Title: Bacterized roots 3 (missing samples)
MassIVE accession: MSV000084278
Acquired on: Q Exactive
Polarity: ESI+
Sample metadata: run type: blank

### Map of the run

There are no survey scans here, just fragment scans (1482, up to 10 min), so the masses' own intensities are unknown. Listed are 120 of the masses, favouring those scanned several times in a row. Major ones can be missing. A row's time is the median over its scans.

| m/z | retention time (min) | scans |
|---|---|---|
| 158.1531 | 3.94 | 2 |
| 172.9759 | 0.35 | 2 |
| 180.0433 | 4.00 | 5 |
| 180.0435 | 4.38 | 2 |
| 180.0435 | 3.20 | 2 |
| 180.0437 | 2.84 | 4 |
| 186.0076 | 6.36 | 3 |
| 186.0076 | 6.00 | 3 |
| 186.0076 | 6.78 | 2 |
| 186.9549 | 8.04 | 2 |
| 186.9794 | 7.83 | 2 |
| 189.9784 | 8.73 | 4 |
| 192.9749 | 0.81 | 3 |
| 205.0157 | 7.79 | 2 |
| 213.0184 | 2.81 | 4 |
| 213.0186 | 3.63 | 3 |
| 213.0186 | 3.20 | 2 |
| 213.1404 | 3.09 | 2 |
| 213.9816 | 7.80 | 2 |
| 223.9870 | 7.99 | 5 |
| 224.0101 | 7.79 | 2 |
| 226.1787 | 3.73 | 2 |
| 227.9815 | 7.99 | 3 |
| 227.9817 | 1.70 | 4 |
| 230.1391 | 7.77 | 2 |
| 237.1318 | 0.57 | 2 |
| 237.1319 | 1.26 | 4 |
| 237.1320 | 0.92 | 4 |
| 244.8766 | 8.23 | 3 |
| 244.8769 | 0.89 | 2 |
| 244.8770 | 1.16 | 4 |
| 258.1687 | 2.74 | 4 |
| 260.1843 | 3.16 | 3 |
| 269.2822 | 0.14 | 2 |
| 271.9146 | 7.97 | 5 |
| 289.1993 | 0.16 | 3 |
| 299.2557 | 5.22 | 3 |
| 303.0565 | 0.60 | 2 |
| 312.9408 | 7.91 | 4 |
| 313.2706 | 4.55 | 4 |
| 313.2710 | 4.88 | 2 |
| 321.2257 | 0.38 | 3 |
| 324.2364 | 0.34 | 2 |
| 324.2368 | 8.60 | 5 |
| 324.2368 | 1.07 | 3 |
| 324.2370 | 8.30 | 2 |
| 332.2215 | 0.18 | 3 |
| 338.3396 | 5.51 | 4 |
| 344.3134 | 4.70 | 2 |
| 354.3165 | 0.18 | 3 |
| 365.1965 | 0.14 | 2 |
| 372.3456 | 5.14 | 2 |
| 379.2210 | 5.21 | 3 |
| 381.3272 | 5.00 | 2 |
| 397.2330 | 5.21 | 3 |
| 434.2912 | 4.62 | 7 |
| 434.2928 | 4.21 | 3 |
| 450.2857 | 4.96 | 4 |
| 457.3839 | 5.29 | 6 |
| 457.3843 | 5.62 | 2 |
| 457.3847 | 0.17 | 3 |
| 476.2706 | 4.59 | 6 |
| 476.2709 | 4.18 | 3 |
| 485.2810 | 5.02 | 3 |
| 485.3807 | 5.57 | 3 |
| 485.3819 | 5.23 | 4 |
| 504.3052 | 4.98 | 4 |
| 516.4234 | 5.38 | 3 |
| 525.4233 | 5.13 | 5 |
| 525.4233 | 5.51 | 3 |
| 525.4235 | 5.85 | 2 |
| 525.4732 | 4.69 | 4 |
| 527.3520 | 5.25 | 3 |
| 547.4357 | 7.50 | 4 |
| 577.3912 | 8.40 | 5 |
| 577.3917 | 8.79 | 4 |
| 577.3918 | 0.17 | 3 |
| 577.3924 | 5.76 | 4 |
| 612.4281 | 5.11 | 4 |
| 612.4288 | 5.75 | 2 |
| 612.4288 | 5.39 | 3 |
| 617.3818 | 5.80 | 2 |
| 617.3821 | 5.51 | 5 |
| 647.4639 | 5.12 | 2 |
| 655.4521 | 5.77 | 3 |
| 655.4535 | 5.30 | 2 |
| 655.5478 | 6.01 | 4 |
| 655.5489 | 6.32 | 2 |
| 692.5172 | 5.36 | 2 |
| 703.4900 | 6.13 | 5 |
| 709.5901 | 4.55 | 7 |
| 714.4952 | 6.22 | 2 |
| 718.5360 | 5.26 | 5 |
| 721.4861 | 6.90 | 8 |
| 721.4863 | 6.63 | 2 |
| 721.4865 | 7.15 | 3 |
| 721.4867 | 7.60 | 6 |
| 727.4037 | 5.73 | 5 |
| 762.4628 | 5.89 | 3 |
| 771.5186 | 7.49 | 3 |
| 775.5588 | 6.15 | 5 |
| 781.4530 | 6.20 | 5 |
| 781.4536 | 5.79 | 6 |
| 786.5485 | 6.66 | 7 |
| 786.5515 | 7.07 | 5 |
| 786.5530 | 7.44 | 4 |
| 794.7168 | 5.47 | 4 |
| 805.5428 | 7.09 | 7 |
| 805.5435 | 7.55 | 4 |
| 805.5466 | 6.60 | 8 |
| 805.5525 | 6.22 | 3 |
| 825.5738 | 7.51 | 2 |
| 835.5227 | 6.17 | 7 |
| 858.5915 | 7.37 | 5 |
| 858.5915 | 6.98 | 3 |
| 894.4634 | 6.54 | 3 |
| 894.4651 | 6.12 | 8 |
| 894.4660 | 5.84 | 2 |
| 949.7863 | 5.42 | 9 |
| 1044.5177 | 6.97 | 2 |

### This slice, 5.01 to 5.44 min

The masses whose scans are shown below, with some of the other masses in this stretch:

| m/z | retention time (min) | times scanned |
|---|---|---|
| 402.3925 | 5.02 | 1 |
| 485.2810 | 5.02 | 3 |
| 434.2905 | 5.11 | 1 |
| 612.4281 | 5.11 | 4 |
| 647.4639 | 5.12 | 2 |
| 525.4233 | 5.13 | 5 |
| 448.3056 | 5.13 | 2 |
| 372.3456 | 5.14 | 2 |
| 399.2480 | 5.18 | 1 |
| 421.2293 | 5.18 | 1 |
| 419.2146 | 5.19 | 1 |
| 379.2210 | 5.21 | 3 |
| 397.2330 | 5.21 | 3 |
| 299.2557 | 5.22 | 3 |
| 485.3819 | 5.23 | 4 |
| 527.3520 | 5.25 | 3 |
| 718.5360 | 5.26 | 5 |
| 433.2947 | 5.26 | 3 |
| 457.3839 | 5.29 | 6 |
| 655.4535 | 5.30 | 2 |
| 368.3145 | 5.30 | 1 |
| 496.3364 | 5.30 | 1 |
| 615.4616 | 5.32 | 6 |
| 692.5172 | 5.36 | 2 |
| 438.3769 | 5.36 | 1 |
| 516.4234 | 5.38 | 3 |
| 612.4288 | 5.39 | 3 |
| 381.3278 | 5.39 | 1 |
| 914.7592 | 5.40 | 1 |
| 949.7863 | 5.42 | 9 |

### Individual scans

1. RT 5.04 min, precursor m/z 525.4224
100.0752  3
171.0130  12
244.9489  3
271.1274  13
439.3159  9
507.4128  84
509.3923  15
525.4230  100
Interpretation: C30H57N2O5+ fits the precursor's mass; [M+H]+ of C30H56N2O5. Structure not assigned.
Peaks: 271.1274 C12H19N2O5+ | 507.4128 C30H55N2O4+ loss of H2O | 509.3923 C29H53N2O5+ loss of CH4 | 525.4230 precursor

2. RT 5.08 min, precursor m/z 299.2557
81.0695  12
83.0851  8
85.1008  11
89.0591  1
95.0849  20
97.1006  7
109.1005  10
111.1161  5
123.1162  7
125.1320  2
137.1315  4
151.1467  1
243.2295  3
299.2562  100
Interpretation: The ion is C18H35O3+. Estimated probability 1.00.
Peaks: 81.0695 C6H9+ | 83.0851 C6H11+ | 85.1008 C6H13+ | 95.0849 C7H11+ | 97.1006 C7H13+ | 109.1005 C8H13+ loss of C10H22O3 | 111.1161 C8H15+ loss of C10H20O3 | 123.1162 C9H15+ loss of C9H20O3 | 125.1320 C9H17+ loss of C9H18O3 | 137.1315 C10H17+ loss of C8H18O3 | 151.1467 C11H19+ loss of C7H16O3 | 243.2295 C15H31O2+ loss of C3H4O | 299.2562 precursor

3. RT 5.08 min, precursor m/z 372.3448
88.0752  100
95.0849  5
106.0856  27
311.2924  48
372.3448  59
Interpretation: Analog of Lauryl diethanolamide (CCCCCCCCCCCC(=O)N(CCO)CCO); mass difference +84.0939, +C6H12. That gives C22H45NO3 ([M+H]+). The scaffold is a hypothesis.
Peaks: 88.0752 C4H10NO+ | 95.0849 C7H11+ | 106.0856 C4H12NO2+ | 311.2924 C20H39O2+ loss of C2H7NO | 372.3448 precursor

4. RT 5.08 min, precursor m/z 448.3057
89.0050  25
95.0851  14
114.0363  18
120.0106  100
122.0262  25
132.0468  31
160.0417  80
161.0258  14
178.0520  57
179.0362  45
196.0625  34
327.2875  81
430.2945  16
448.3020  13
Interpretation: C23H46NO5S+; most likely C23H45NO5S as [M+H]+. No structure assigned. Estimated probability 0.89. Class: Carboxylic acids and derivatives.
Peaks: 89.0050 C3H5OS+ | 95.0851 C7H11+ | 114.0363 C5H8NS+ | 120.0106 C3H6NO2S+ | 122.0262 C3H8NO2S+ | 132.0468 C5H10NOS+ | 160.0417 C6H10NO2S+ | 161.0258 C6H9O3S+ | 178.0520 C6H12NO3S+ | 179.0362 C6H11O4S+ | 196.0625 C6H14NO4S+ | 327.2875 C20H39O3+ loss of C3H7NO2S | 430.2945 C23H44NO4S+ loss of H2O | 448.3020 precursor

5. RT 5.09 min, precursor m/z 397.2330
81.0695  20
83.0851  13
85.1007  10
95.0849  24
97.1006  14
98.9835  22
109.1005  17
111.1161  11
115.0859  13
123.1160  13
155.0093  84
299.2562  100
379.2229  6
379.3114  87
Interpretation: Likely the lipid LPA 15:0 (C18H37O7P, [M+H]+). Estimated probability 0.86.
Peaks: 81.0695 C6H9+ | 83.0851 C6H11+ | 85.1007 C6H13+ | 95.0849 C7H11+ | 97.1006 C7H13+ | 98.9835 H4O4P+ | 109.1005 C8H13+ | 111.1161 C8H15+ | 123.1160 C9H15+ | 155.0093 C3H8O5P+ | 299.2562 C18H35O3+ loss of H3PO4 | 379.2229 C18H36O6P+ loss of H2O

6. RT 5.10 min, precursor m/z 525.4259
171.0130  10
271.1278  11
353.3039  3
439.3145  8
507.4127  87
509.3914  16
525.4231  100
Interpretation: Ranked ion formulas (unconfirmed): C33H58NaO3+ 0.08.

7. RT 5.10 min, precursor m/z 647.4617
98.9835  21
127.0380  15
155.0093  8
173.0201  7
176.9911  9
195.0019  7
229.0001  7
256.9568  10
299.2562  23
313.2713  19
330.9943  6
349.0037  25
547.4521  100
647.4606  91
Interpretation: Low-mass fragments fit 127.0380 C6H7O3+.

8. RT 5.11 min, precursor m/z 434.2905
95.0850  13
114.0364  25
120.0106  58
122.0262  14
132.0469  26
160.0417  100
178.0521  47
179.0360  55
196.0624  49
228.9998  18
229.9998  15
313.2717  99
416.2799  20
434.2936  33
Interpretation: C22H44NO5S+; most likely C22H43NO5S as [M+H]+. No structure assigned. Estimated probability 0.99. Class: Carboxylic acids and derivatives.
Peaks: 95.0850 C7H11+ | 114.0364 C5H8NS+ | 120.0106 C3H6NO2S+ | 122.0262 C3H8NO2S+ | 132.0469 C5H10NOS+ | 160.0417 C6H10NO2S+ | 178.0521 C6H12NO3S+ | 179.0360 C6H11O4S+ | 196.0624 C6H14NO4S+ | 313.2717 C19H37O3+ loss of C3H7NO2S | 416.2799 C22H42NO4S+ loss of H2O | 434.2936 precursor
Structure candidates for C22H43NO5S [M+H]+, most likely first: CCCCCCCCCCCCCCCC(=O)NC(CSCC(O)CO)C(=O)O, p=0.14 | CCCCCCCCCCCCCCCC(=O)OCC(O)CSCC(N)C(=O)O (in silico), p=0.12 | something else, p=0.74

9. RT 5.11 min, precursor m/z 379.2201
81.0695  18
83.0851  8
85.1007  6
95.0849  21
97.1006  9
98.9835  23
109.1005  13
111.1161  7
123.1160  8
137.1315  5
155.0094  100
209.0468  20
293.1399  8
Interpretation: Comes out with scan 5, and the two masses fit one molecule, C18H37O7P, as [M+H]+ there and [M+H-H2O]+ here. Going by this scan only: Low-mass fragments fit 123.1160 C9H15+, 111.1161 C8H15+, 109.1005 C8H13+, 97.1006 C7H13+, 95.0849 C7H11+, 85.1007 C6H13+, 83.0851 C6H11+, 81.0695 C6H9+.

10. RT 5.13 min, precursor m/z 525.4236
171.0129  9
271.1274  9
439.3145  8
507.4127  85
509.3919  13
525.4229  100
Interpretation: Losses from the precursor: H2O to 507.4127. Ranked ion formulas (unconfirmed): C30H57N2O5+ 0.75. Top candidate: [M+H]+ of C30H56N2O5. If C30H57N2O5+: fragment formulas: 509.3919 C29H53N2O5+, 507.4127 C30H55N2O4+, 439.3145 C24H43N2O5+, 271.1274 C12H19N2O5+.

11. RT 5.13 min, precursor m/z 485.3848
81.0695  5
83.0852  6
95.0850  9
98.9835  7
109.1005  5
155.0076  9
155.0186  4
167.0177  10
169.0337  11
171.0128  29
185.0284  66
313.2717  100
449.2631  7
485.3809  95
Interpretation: Low-mass fragments fit 109.1005 C8H13+, 95.0850 C7H11+, 83.0852 C6H11+, 81.0695 C6H9+.

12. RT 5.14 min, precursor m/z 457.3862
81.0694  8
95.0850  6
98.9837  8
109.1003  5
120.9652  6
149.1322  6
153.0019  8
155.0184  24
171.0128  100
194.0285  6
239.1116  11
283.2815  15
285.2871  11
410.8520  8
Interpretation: Low-mass fragments fit 109.1003 C8H13+, 95.0850 C7H11+, 81.0694 C6H9+.

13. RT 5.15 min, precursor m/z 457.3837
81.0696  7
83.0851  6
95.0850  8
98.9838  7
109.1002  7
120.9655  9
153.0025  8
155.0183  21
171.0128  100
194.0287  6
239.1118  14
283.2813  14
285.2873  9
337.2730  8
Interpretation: Low-mass fragments fit 109.1002 C8H13+, 95.0850 C7H11+, 83.0851 C6H11+, 81.0696 C6H9+.

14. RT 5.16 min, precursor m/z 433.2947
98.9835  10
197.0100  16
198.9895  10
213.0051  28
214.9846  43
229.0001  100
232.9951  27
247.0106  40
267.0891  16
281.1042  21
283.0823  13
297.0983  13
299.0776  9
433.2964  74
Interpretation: No annotation.

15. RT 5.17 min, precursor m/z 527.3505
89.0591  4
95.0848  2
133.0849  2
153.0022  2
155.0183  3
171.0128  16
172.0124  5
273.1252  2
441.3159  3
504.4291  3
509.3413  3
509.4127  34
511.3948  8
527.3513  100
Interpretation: Low-mass fragments fit 133.0849 C6H13O3+, 95.0848 C7H11+, 89.0591 C4H9O2+.

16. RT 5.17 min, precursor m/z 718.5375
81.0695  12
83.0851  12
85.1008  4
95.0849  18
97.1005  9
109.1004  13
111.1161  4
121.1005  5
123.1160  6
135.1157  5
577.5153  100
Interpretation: The ion is C39H77NO8P+. Estimated probability 1.00. Class: Glycerophospholipids.
Peaks: 81.0695 C6H9+ | 83.0851 C6H11+ | 95.0849 C7H11+ | 97.1005 C7H13+ | 109.1004 C8H13+ | 121.1005 C9H13+ | 123.1160 C9H15+ | 135.1157 C10H15+ | 577.5153 C37H69O4+ loss of C2H8NO4P

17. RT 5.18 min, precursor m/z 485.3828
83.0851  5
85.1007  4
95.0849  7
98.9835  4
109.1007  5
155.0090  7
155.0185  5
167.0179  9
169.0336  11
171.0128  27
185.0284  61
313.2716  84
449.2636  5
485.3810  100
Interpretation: Low-mass fragments fit 109.1007 C8H13+, 95.0849 C7H11+, 85.1007 C6H13+, 83.0851 C6H11+.

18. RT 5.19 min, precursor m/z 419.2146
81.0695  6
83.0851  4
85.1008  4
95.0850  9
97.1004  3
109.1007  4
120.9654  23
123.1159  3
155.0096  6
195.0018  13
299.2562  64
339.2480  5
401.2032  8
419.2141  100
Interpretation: Elutes with scan 5, and the two masses fit one molecule, C18H37O7P, as [M+H]+ there and [M+Na]+ here. So this ion is probably C18H37NaO7P+.

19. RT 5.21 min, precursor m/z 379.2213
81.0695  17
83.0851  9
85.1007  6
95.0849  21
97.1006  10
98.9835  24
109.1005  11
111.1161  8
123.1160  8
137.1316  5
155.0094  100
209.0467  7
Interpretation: Comes out with scan 5, and together they fit one molecule, C18H37O7P, as [M+H]+ there and [M+H-H2O]+ here. So this ion is probably C18H36O6P+.
Peaks: 81.0695 C6H9+ | 83.0851 C6H11+ | 85.1007 C6H13+ | 95.0849 C7H11+ | 97.1006 C7H13+ | 98.9835 H4O4P+ | 109.1005 C8H13+ | 111.1161 C8H15+ | 123.1160 C9H15+ | 137.1316 C10H17+ | 155.0094 C3H8O5P+

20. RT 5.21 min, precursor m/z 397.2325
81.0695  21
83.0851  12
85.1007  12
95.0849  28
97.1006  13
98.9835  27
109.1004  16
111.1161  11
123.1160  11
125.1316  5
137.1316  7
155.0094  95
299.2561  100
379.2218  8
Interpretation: Likely the lipid LPA 15:0 (C18H37O7P, [M+H]+). Estimated probability 0.87.
Peaks: 81.0695 C6H9+ | 83.0851 C6H11+ | 85.1007 C6H13+ | 95.0849 C7H11+ | 97.1006 C7H13+ | 98.9835 H4O4P+ | 109.1004 C8H13+ | 111.1161 C8H15+ | 123.1160 C9H15+ | 125.1316 C9H17+ | 137.1316 C10H17+ | 155.0094 C3H8O5P+ | 299.2561 C18H35O3+ loss of H3PO4 | 379.2218 C18H36O6P+ loss of H2O

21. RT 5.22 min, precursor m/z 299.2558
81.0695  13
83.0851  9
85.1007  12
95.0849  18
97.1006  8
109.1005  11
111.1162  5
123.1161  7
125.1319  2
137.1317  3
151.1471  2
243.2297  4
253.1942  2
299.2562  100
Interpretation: A weak lead: MG 15:0, C18H36O4, [M+H-H2O]+. Estimated probability 0.62.
Peaks: 81.0695 C6H9+ | 83.0851 C6H11+ | 85.1007 C6H13+ | 95.0849 C7H11+ | 97.1006 C7H13+ | 109.1005 C8H13+ loss of C10H22O3 | 111.1162 C8H15+ loss of C10H20O3 | 123.1161 C9H15+ loss of C9H20O3 | 125.1319 C9H17+ loss of C9H18O3 | 137.1317 C10H17+ loss of C8H18O3 | 151.1471 C11H19+ loss of C7H16O3 | 243.2297 C15H31O2+ loss of C3H4O | 299.2562 precursor

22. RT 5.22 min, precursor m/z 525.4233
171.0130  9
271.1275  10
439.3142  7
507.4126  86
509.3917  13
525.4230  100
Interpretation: Best formula C30H56N2O5 as [M+H]+; not identified further.
Peaks: 271.1275 C12H19N2O5+ | 439.3142 C24H43N2O5+ loss of C6H14 | 507.4126 C30H55N2O4+ loss of H2O | 509.3917 C29H53N2O5+ loss of CH4 | 525.4230 precursor

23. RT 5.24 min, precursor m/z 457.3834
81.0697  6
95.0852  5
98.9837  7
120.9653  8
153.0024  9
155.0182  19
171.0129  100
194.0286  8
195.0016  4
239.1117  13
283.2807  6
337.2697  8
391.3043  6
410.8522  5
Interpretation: Low-mass fragments fit 95.0852 C7H11+, 81.0697 C6H9+.

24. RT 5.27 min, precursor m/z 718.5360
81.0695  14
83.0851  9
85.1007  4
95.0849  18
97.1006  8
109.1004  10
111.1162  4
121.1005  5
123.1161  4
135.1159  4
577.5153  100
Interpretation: [M+H]+ of PE 34:1, C39H76NO8P (rule-based lipid annotation).
Peaks: 81.0695 C6H9+ | 83.0851 C6H11+ | 85.1007 C6H13+ | 95.0849 C7H11+ | 97.1006 C7H13+ | 109.1004 C8H13+ | 121.1005 C9H13+ | 123.1161 C9H15+ | 577.5153 C37H69O4+ loss of C2H8NO4P

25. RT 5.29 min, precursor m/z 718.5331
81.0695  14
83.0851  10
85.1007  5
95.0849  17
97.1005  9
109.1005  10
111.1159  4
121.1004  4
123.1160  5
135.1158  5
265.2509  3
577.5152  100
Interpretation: phosphatidylethanolamine; PE 34:1; C39H76NO8P; [M+H]+.
Peaks: 81.0695 C6H9+ | 83.0851 C6H11+ | 85.1007 C6H13+ | 95.0849 C7H11+ | 97.1005 C7H13+ | 109.1005 C8H13+ | 121.1004 C9H13+ | 123.1160 C9H15+ | 135.1158 C10H15+ | 577.5152 C37H69O4+ loss of C2H8NO4P

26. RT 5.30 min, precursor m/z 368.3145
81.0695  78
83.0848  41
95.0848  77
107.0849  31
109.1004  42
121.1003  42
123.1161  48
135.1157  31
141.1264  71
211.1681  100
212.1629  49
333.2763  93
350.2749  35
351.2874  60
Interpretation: A weak lead: FA 20:1 amide of glycine, C22H41NO3, [M+H]+. Estimated probability 0.50.
Peaks: 81.0695 C6H9+ | 83.0848 C6H11+ | 95.0848 C7H11+ | 107.0849 C8H11+ | 109.1004 C8H13+ | 121.1003 C9H13+ | 123.1161 C9H15+ | 135.1157 C10H15+ | 141.1264 C9H17O+ | 211.1681 C13H23O2+ loss of C9H19NO | 212.1629 C12H22NO2+ loss of C10H20O | 333.2763 C22H37O2+ loss of H2O + NH3 | 351.2874 C22H39O3+ loss of NH3

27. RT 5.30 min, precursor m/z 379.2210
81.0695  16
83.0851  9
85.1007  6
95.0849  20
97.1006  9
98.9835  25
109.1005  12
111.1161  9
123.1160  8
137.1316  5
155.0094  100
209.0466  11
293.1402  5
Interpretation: This mass peaks at the same time as that of scan 5, and together they fit one molecule, C18H37O7P, as [M+H]+ there and [M+H-H2O]+ here. That would make the ion C18H36O6P+.
Peaks: 81.0695 C6H9+ | 83.0851 C6H11+ | 85.1007 C6H13+ | 95.0849 C7H11+ | 97.1006 C7H13+ | 98.9835 H4O4P+ | 109.1005 C8H13+ | 111.1161 C8H15+ | 123.1160 C9H15+ | 137.1316 C10H17+ | 155.0094 C3H8O5P+

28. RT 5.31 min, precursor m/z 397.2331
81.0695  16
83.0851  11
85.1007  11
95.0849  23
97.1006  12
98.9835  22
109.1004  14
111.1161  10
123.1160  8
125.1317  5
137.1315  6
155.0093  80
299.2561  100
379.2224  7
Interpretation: Likely the lipid LPA 15:0 (C18H37O7P, [M+H]+). Estimated probability 0.87.
Peaks: 81.0695 C6H9+ | 83.0851 C6H11+ | 85.1007 C6H13+ | 95.0849 C7H11+ | 97.1006 C7H13+ | 98.9835 H4O4P+ | 109.1004 C8H13+ | 111.1161 C8H15+ | 123.1160 C9H15+ | 125.1317 C9H17+ | 137.1315 C10H17+ | 155.0093 C3H8O5P+ | 299.2561 C18H35O3+ loss of H3PO4 | 379.2224 C18H36O6P+ loss of H2O

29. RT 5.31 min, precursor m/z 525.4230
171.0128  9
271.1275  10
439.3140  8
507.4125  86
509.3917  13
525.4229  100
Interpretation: Formula only (level 4): C30H56N2O5, [M+H]+.
Peaks: 271.1275 C12H19N2O5+ | 439.3140 C24H43N2O5+ loss of C6H14 | 507.4125 C30H55N2O4+ loss of H2O | 509.3917 C29H53N2O5+ loss of CH4 | 525.4229 precursor

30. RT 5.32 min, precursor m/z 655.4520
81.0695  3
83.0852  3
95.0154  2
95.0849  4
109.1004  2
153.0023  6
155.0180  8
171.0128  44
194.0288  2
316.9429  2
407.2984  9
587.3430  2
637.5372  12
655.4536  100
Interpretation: Low-mass fragments fit 95.0849 C7H11+, 83.0852 C6H11+, 81.0695 C6H9+.

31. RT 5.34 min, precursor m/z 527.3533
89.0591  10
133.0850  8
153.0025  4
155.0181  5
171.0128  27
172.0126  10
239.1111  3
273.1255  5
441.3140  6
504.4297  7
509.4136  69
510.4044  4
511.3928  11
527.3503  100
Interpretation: Low-mass fragments fit 133.0850 C6H13O3+, 89.0591 C4H9O2+.

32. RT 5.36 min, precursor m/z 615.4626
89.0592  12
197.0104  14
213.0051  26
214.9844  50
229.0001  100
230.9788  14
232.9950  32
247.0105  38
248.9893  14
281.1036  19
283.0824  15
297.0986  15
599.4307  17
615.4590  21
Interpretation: Low-mass fragments fit 89.0592 C4H9O2+.

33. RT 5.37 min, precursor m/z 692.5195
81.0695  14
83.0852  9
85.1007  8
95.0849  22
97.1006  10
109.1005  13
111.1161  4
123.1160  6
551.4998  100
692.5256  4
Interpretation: phosphatidylethanolamine; PE 32:0; C37H74NO8P; [M+H]+.
Peaks: 81.0695 C6H9+ | 83.0852 C6H11+ | 85.1007 C6H13+ | 95.0849 C7H11+ | 97.1006 C7H13+ | 109.1005 C8H13+ | 111.1161 C8H15+ | 123.1160 C9H15+ | 551.4998 C35H67O4+ loss of C2H8NO4P | 692.5256 precursor

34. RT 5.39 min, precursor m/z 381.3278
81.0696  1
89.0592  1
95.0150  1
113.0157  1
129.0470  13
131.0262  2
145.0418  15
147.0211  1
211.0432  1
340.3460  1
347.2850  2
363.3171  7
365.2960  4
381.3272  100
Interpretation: Losses from the precursor: H2O to 363.3171. Low-mass fragments fit 89.0592 C4H9O2+, 81.0696 C6H9+.

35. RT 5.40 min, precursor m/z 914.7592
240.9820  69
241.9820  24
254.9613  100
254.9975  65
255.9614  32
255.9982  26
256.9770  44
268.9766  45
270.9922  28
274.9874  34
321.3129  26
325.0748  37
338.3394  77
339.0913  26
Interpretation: Not annotated.

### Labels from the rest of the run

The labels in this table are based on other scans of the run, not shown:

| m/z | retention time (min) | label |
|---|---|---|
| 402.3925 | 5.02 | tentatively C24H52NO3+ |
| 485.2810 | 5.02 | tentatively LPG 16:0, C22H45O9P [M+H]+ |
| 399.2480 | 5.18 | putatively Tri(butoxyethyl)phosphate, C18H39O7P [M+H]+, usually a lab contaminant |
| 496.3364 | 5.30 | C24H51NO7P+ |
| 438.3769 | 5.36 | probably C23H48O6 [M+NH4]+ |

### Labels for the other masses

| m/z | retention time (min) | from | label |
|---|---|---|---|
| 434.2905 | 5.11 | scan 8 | probably C22H43NO5S [M+H]+ |
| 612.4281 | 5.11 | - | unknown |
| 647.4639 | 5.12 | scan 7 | unknown |
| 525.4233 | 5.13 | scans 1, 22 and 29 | probably C30H56N2O5 [M+H]+ |
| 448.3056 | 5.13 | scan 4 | probably C23H45NO5S [M+H]+ |
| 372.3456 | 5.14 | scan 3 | probably C22H45NO3 [M+H]+ |
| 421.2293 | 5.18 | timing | probably [M+Na]+ of the molecule that gives 399.2480 (putatively Tri(butoxyethyl)phosphate), usually a lab contaminant |
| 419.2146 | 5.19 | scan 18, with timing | probably [M+Na]+ of the molecule that gives 397.2330 (likely LPA 15:0) |
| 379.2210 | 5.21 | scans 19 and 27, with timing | probably [M+H-H2O]+ of the molecule that gives 397.2330 (likely LPA 15:0) |
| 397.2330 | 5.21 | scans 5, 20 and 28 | likely LPA 15:0, C18H37O7P [M+H]+ |
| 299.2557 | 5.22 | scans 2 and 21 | tentatively MG 15:0, C18H36O4 [M+H-H2O]+ |
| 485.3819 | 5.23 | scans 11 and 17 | unknown |
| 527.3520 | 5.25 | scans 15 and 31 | unknown |
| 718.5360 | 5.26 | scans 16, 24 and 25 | PE 34:1, C39H76NO8P [M+H]+ |
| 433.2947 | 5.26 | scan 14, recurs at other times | unknown (perhaps background, or a peak's tail) |
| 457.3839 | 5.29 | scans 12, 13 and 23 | unknown |
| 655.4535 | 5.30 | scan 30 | unknown |
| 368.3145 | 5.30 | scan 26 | tentatively FA 20:1 amide of glycine, C22H41NO3 [M+H]+ |
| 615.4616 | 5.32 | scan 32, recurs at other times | unknown (perhaps background, or a peak's tail) |
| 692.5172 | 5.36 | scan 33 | PE 32:0, C37H74NO8P [M+H]+ |
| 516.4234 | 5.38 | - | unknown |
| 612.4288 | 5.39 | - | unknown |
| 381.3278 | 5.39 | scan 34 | unknown |
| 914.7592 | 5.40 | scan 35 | unknown |
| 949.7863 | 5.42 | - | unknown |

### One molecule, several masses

- At 5.18 min, 2 masses probably come from one molecule, putatively Tri(butoxyethyl)phosphate (C18H39O7P), usually a lab contaminant: 399.2480 [M+H]+ and 421.2293 [M+Na]+.
- At 5.21 min, 3 masses probably come from one molecule, likely LPA 15:0 (C18H37O7P): 397.2330 [M+H]+, 419.2146 [M+Na]+ and 379.2210 [M+H-H2O]+.